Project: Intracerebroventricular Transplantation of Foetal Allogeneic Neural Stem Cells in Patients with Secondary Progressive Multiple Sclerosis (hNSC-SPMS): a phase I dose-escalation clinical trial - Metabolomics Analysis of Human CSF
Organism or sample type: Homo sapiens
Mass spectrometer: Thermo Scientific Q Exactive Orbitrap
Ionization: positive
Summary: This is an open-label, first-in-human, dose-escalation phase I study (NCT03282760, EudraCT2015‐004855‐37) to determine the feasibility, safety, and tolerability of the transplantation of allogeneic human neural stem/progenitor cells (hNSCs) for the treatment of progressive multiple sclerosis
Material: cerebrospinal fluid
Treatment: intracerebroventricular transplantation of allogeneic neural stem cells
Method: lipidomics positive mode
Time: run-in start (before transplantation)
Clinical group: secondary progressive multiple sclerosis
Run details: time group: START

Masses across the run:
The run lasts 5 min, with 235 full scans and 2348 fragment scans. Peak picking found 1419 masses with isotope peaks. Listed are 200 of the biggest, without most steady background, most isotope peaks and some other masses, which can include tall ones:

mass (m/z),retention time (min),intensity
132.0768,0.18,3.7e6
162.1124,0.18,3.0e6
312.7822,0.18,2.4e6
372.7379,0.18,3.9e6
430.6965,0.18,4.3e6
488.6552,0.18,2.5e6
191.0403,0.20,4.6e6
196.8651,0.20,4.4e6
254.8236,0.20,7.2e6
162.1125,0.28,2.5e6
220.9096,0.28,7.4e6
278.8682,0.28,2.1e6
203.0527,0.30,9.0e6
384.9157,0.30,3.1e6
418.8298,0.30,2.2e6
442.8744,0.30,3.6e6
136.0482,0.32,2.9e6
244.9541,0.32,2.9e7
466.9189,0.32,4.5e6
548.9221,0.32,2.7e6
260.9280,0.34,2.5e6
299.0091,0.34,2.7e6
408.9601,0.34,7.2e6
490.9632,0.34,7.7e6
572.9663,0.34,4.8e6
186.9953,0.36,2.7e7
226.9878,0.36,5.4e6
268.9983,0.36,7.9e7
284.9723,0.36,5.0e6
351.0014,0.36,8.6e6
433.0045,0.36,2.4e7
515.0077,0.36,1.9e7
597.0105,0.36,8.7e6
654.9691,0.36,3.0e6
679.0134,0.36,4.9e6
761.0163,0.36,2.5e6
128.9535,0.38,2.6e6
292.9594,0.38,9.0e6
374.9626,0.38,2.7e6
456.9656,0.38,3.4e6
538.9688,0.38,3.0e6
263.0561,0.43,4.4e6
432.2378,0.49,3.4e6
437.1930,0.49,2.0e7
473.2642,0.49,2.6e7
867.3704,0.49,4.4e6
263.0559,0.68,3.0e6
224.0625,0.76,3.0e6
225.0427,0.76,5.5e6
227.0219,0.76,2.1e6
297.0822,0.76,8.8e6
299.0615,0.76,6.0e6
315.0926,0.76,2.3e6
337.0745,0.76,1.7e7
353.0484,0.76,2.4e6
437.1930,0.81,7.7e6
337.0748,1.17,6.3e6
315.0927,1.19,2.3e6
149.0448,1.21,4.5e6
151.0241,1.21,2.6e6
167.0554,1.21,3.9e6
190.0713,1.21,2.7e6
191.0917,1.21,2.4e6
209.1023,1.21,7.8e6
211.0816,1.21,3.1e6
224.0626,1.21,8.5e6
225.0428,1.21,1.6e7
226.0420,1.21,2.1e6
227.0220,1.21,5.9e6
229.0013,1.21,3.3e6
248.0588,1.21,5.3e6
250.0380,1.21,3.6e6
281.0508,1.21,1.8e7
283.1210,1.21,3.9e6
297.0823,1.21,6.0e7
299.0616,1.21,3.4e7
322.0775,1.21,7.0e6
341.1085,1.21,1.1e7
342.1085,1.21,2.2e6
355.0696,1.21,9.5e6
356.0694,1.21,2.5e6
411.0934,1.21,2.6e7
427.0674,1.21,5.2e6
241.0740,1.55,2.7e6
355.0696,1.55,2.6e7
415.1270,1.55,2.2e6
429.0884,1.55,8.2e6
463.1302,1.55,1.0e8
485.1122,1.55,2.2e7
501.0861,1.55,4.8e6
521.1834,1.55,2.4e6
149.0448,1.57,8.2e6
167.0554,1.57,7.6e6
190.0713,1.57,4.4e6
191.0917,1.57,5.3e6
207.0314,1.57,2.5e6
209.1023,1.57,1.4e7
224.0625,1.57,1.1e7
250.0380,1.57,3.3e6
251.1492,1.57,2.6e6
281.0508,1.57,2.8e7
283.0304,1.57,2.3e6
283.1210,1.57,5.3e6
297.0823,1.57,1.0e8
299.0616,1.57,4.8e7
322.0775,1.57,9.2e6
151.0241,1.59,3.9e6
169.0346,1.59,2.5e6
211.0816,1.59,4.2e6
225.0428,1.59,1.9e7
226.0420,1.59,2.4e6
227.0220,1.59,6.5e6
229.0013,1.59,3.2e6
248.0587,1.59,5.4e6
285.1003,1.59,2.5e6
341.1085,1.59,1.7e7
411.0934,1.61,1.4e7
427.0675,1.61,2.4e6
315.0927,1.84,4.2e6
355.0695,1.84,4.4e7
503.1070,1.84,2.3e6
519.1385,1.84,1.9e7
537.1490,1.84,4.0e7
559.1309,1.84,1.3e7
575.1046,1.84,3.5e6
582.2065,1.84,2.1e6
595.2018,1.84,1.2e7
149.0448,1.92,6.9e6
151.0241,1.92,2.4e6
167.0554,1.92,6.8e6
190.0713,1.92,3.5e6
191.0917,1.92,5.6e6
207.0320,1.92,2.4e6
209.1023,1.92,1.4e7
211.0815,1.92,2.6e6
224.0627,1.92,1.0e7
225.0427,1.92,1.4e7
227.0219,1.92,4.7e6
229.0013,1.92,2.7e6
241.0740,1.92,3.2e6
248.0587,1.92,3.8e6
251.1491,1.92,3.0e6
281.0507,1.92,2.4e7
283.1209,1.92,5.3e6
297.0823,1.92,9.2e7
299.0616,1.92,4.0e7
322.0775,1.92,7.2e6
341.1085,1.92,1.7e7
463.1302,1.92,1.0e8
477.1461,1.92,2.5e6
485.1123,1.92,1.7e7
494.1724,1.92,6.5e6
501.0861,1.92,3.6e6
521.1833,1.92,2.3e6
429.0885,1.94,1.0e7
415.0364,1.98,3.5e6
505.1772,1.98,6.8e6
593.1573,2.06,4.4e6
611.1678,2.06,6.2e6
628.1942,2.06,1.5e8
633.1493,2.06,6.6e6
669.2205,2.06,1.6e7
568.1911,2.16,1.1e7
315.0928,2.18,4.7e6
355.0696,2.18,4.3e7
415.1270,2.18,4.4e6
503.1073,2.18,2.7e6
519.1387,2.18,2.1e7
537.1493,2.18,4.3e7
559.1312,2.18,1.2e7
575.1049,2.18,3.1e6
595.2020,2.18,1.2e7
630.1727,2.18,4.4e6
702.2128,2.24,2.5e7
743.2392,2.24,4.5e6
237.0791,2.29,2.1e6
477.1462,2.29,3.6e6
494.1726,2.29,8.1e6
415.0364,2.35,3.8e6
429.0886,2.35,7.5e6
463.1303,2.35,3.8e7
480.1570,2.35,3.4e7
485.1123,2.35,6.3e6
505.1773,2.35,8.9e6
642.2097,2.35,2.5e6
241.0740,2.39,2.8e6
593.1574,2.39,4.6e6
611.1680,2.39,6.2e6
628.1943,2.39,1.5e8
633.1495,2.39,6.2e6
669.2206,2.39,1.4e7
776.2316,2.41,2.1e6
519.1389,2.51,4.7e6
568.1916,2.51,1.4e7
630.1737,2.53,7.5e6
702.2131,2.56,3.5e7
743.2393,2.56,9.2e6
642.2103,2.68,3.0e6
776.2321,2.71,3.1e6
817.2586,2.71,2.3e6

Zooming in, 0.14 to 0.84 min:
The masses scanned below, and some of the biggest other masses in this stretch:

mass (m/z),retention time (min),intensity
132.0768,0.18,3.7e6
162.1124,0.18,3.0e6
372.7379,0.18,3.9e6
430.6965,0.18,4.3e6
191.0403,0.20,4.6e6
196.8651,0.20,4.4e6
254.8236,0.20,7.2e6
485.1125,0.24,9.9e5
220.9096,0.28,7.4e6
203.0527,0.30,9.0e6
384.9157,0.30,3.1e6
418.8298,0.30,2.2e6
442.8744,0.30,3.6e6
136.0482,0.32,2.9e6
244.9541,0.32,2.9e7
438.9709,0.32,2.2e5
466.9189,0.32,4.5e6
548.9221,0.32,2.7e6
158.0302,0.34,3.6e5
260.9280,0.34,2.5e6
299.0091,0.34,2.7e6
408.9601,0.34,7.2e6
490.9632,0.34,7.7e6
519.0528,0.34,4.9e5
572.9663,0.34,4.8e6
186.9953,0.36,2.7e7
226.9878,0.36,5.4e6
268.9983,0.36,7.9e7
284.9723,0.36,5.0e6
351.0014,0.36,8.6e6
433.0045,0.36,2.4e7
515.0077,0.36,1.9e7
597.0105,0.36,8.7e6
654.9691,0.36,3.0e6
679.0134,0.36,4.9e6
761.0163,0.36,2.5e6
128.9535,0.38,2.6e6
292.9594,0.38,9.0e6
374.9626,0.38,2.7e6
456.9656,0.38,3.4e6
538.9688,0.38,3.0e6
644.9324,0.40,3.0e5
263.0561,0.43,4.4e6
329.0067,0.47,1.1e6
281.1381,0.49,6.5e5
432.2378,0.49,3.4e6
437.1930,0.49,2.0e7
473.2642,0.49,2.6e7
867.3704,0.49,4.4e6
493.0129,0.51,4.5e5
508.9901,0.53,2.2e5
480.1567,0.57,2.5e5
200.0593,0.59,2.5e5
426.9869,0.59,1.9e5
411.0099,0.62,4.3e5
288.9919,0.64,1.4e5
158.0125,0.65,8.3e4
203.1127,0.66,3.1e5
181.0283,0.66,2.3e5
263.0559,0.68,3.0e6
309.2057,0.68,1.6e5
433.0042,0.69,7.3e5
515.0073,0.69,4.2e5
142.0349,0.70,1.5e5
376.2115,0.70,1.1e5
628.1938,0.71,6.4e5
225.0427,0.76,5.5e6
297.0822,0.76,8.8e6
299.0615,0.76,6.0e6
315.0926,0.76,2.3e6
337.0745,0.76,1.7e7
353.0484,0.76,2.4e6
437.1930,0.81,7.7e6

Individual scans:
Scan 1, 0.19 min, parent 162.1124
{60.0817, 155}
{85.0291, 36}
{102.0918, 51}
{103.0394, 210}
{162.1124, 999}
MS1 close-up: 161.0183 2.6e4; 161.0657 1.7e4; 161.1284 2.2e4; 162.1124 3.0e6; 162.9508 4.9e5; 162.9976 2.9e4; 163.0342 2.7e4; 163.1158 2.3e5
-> Composition C7H16NO3+; not identified further. Estimated probability 1.00.
Assigned peaks:
60.0817 C3H10N+
85.0291 C4H5O2+
102.0918 C5H12NO+ (loss of C2H4O2)
103.0394 C4H7O3+ (loss of C3H9N)
162.1124 C7H16NO3+ (precursor)

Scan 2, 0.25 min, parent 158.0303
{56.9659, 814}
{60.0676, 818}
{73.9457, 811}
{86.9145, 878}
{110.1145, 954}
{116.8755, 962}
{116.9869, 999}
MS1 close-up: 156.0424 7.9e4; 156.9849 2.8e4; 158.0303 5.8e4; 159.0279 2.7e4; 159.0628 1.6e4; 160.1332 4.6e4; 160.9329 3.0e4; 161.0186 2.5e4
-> Likely inorganic or metal-containing ion. Estimated probability 0.65.

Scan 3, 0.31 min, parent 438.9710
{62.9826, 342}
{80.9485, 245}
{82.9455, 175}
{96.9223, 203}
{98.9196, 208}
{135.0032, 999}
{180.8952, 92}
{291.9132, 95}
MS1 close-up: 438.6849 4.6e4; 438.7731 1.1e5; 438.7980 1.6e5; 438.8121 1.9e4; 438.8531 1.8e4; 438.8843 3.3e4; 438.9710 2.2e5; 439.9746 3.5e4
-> Likely inorganic or metal-containing ion. Estimated probability 0.80. The spectrum may be mixed.

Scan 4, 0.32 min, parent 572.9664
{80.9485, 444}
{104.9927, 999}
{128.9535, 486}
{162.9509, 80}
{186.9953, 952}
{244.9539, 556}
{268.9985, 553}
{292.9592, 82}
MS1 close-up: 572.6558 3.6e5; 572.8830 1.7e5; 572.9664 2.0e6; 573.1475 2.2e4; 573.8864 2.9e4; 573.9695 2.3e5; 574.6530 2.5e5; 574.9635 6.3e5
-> Reads as salt cluster ion (C12H18O12ClNa8+). Estimated probability 0.81.

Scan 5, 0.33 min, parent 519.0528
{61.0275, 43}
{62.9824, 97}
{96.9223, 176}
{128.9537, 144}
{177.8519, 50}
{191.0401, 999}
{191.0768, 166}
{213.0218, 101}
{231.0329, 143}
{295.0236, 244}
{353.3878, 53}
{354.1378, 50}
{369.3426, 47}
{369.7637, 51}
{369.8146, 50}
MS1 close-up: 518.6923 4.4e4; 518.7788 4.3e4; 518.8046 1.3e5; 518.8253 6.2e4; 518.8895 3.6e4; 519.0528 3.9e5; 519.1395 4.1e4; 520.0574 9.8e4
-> Ranked ion formulas (unconfirmed): C13H21N4O14P2+ 0.33. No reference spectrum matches. The spectrum may be mixed.

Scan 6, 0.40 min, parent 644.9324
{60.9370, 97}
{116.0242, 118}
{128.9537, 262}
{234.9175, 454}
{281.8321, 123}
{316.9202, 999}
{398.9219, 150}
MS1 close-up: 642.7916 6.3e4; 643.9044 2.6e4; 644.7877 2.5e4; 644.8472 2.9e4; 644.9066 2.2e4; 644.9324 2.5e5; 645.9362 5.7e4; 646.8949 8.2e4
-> Likely inorganic or metal-containing ion. Estimated probability 0.80.

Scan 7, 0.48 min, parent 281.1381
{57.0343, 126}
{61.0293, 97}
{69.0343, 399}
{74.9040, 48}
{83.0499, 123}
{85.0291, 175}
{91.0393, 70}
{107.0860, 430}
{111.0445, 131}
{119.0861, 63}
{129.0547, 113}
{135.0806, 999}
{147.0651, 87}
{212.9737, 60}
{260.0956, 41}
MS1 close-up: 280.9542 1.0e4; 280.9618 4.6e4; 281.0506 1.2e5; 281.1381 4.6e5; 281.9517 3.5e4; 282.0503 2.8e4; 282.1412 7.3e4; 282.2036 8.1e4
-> Composition C15H21O5+; not identified further. Estimated probability 1.00.
Assigned peaks:
57.0343 C3H5O+
61.0293 C2H5O2+
69.0343 C4H5O+
83.0499 C5H7O+
85.0291 C4H5O2+
91.0393 C3H7O3+
107.0860 C8H11+
111.0445 C6H7O2+
119.0861 C9H11+
129.0547 C6H9O3+
135.0806 C9H11O+
147.0651 C6H11O4+
Possible structures for C15H22O6 [M+H-H2O]+ (probability):
27% Cc1ccc(C2OC(CO)C(O)C(C(O)CO)O2)cc1C
9% Cc1ccc(C2OCC(O)C(C(O)C(O)CO)O2)cc1C
7% Cc1ccc(C2OCC(O)C(C(O)C(O)CO)O2)c(C)c1
57% other

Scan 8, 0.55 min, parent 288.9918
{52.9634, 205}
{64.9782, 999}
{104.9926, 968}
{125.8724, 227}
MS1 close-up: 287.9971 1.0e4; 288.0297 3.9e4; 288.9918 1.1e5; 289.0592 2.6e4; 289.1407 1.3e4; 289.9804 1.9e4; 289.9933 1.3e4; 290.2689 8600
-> Likely inorganic or metal-containing ion. Estimated probability 0.65.

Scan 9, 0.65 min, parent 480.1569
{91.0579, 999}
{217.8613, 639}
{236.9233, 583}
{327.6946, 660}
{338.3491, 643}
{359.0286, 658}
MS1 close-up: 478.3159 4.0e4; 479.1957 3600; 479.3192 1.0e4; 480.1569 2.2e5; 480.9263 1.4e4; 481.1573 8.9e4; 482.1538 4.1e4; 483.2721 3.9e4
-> Likely siloxane background ion. A better scan would help confirm this. Estimated probability 0.93.

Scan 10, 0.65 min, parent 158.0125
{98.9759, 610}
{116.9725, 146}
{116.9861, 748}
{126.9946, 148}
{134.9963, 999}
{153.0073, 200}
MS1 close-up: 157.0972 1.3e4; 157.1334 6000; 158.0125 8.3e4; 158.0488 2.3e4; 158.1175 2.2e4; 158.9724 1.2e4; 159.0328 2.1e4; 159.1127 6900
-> Likely inorganic or metal-containing ion. Estimated probability 0.80.

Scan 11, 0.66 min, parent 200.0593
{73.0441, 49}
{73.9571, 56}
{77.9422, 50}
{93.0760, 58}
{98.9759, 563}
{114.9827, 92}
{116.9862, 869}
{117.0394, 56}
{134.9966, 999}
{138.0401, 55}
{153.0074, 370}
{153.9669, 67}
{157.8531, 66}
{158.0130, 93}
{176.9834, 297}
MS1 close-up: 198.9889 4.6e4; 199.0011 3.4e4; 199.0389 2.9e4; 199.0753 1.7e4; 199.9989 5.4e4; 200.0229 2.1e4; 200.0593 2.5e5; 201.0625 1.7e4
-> Reads as calcium adduct ion (CaC8H13N2Na+). Estimated probability 0.68.

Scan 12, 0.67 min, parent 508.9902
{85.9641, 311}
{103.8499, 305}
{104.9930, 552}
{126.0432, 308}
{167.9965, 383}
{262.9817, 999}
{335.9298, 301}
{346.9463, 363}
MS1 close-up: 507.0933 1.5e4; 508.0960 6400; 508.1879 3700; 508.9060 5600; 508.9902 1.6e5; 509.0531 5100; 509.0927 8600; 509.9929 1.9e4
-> Likely inorganic or metal-containing ion. Estimated probability 0.65.

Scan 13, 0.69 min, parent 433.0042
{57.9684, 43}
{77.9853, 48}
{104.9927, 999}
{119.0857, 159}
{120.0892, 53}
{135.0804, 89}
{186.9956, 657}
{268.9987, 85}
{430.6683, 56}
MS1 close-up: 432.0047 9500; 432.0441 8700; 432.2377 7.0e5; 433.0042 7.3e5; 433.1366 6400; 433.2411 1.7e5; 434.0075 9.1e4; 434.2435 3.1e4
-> Reads as salt cluster ion (C10H15O10Na6+). Estimated probability 0.87.

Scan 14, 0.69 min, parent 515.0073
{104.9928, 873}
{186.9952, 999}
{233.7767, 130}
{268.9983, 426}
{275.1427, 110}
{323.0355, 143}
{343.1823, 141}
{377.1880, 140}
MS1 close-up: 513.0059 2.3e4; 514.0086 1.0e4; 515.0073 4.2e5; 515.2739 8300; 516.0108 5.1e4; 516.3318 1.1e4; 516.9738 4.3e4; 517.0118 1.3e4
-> Ranked ion formulas (unconfirmed): C18H15N2O12S2+ 0.09. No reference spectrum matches.

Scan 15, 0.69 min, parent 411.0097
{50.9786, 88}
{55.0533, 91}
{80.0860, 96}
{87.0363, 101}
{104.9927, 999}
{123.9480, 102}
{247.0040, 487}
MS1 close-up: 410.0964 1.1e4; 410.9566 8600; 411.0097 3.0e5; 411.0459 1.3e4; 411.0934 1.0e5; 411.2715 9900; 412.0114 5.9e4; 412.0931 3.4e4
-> Ranked ion formulas (unconfirmed): C10H13N4O10P2+ 0.43. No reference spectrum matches.

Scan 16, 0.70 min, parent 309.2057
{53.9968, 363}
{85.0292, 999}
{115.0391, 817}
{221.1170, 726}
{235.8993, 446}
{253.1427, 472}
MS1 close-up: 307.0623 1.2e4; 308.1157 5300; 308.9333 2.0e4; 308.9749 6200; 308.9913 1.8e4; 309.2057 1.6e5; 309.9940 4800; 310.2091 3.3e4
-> Composition C18H29O4+; not identified further. Estimated probability 0.95.
Assigned peaks:
85.0292 C4H5O2+
115.0391 C5H7O3+
221.1170 C13H17O3+ (loss of C5H12O)
Possible structures for C18H28O4 [M+H]+ (probability):
16% 5-O-Methylembelin, CCCCCCCCCCCC1=C(O)C(=O)C=C(OC)C1=O
84% other

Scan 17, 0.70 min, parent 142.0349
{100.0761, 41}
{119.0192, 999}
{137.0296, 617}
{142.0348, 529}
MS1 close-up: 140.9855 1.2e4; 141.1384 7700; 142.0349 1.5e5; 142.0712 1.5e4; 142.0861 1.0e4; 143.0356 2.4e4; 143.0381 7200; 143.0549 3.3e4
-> Reads as magnesium adduct ion (MgC4H8NO3+). Estimated probability 0.95.

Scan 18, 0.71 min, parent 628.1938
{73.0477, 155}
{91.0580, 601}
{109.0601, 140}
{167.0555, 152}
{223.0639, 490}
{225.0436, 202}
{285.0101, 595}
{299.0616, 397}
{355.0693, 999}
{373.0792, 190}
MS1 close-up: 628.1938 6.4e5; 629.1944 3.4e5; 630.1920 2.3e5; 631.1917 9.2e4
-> Likely siloxane background ion. Estimated probability 0.95.

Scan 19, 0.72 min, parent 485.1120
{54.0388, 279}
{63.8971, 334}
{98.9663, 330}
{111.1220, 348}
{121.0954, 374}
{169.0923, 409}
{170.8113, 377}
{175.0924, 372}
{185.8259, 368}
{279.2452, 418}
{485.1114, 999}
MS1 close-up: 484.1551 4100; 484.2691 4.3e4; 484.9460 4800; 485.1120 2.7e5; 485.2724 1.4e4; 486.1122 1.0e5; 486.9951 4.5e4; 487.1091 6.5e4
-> Composition C23H21F3N2NaO3S+; not identified further. Another ion of the same compound would help confirm this. Some main peaks are unassigned, so the spectrum may be mixed.

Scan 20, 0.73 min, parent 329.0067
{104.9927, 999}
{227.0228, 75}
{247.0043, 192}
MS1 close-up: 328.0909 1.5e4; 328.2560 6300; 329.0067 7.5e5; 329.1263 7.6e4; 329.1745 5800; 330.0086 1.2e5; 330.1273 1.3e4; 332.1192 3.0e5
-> Ranked ion formulas (unconfirmed): C9H12N2NaO6P2+ 0.09. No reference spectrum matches.

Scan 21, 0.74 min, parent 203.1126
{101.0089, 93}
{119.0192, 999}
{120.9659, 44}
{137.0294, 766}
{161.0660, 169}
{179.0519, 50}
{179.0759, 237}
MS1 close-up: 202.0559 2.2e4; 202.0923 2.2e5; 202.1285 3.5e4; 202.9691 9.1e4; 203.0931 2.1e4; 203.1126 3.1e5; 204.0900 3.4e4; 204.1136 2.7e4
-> Reads as magnesium adduct ion (MgC8H19O4+). Estimated probability 0.80.

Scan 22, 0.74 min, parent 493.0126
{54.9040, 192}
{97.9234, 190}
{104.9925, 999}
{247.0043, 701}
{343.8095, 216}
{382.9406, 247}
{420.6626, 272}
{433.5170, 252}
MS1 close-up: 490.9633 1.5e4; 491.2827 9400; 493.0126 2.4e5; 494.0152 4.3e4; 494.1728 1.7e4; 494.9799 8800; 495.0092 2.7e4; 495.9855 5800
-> Likely inorganic or metal-containing ion. Estimated probability 0.65.

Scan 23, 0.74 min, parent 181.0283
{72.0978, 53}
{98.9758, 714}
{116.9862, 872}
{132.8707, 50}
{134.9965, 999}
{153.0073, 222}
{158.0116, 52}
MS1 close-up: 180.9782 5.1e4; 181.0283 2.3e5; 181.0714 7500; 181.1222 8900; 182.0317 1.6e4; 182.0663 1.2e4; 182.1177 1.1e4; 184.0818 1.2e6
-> Reads as calcium adduct ion (CaC6H9N2O2+). Estimated probability 0.89.

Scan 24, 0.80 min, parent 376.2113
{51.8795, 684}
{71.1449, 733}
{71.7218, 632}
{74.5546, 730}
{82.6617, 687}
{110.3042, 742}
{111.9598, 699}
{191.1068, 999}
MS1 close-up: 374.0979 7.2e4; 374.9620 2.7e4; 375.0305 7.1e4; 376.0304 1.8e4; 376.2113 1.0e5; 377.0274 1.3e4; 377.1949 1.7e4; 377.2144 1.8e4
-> Composition C21H30NO5+; not identified further. A better scan would help confirm this. Some main peaks are unassigned, so the spectrum may be mixed.

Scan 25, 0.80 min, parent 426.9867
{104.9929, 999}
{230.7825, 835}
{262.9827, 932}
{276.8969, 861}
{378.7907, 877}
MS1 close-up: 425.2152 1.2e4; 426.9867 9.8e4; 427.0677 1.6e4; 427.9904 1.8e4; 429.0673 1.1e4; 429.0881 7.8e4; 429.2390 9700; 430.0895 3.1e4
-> Likely inorganic or metal-containing ion. Estimated probability 0.65.

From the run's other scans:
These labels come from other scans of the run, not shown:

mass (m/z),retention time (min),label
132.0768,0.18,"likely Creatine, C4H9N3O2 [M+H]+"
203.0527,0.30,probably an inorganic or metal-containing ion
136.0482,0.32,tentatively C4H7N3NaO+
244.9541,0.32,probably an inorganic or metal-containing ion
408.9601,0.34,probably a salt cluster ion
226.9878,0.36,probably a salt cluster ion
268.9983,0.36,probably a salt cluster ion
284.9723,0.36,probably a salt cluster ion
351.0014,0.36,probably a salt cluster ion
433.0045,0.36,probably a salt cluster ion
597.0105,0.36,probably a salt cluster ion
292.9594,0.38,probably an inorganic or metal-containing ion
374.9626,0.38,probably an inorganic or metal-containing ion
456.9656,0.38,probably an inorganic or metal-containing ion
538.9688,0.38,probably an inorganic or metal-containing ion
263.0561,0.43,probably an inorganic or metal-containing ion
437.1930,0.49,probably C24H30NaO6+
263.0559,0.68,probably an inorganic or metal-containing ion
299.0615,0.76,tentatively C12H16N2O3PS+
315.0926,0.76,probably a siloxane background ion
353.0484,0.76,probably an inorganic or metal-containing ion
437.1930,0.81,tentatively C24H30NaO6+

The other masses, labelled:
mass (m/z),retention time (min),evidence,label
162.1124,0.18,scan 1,C7H16NO3+
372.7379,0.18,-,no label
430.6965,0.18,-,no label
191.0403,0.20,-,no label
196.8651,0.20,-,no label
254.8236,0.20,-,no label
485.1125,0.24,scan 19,probably C23H21F3N2NaO3S+ (the spectrum may be mixed)
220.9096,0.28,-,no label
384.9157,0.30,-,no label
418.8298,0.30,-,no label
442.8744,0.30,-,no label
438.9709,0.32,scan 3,probably an inorganic or metal-containing ion
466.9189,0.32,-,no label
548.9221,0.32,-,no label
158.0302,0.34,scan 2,probably an inorganic or metal-containing ion
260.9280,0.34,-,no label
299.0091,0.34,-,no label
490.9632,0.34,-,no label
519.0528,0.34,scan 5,no label
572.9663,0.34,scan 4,probably a salt cluster ion
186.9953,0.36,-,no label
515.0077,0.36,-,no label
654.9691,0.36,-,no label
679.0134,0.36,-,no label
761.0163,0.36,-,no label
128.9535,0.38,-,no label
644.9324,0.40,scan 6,probably an inorganic or metal-containing ion
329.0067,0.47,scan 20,no label
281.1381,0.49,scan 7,C15H21O5+
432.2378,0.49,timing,probably [M+NH4]+ of the molecule that gives 437.1930 (C24H30O6)
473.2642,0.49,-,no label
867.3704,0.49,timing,probably [2M+K]+ of the molecule that gives 437.1930 (C24H30O6)
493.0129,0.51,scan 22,probably an inorganic or metal-containing ion
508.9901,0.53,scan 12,probably an inorganic or metal-containing ion
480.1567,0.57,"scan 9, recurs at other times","probably a siloxane background ion (perhaps background, or a peak's tail)"
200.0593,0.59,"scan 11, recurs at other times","probably a calcium adduct ion (perhaps background, or a peak's tail)"
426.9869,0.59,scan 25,probably an inorganic or metal-containing ion
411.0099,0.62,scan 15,no label
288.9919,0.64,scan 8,probably an inorganic or metal-containing ion
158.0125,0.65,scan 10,probably an inorganic or metal-containing ion
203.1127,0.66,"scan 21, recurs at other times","probably a magnesium adduct ion (perhaps background, or a peak's tail)"
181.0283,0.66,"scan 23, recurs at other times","probably a calcium adduct ion (perhaps background, or a peak's tail)"
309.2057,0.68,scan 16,C18H29O4+
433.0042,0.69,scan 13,probably a salt cluster ion
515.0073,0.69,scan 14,no label
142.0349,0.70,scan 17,probably a magnesium adduct ion
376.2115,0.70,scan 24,probably C21H30NO5+ (the spectrum may be mixed)
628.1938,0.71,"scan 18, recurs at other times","probably a siloxane background ion (perhaps background, or a peak's tail)"
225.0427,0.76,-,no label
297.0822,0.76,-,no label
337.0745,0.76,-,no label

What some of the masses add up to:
- At 0.49 min, 3 masses probably come from one molecule, C24H30O6: 437.1930 [M+Na]+, 432.2378 [M+NH4]+ and 867.3704 [2M+K]+.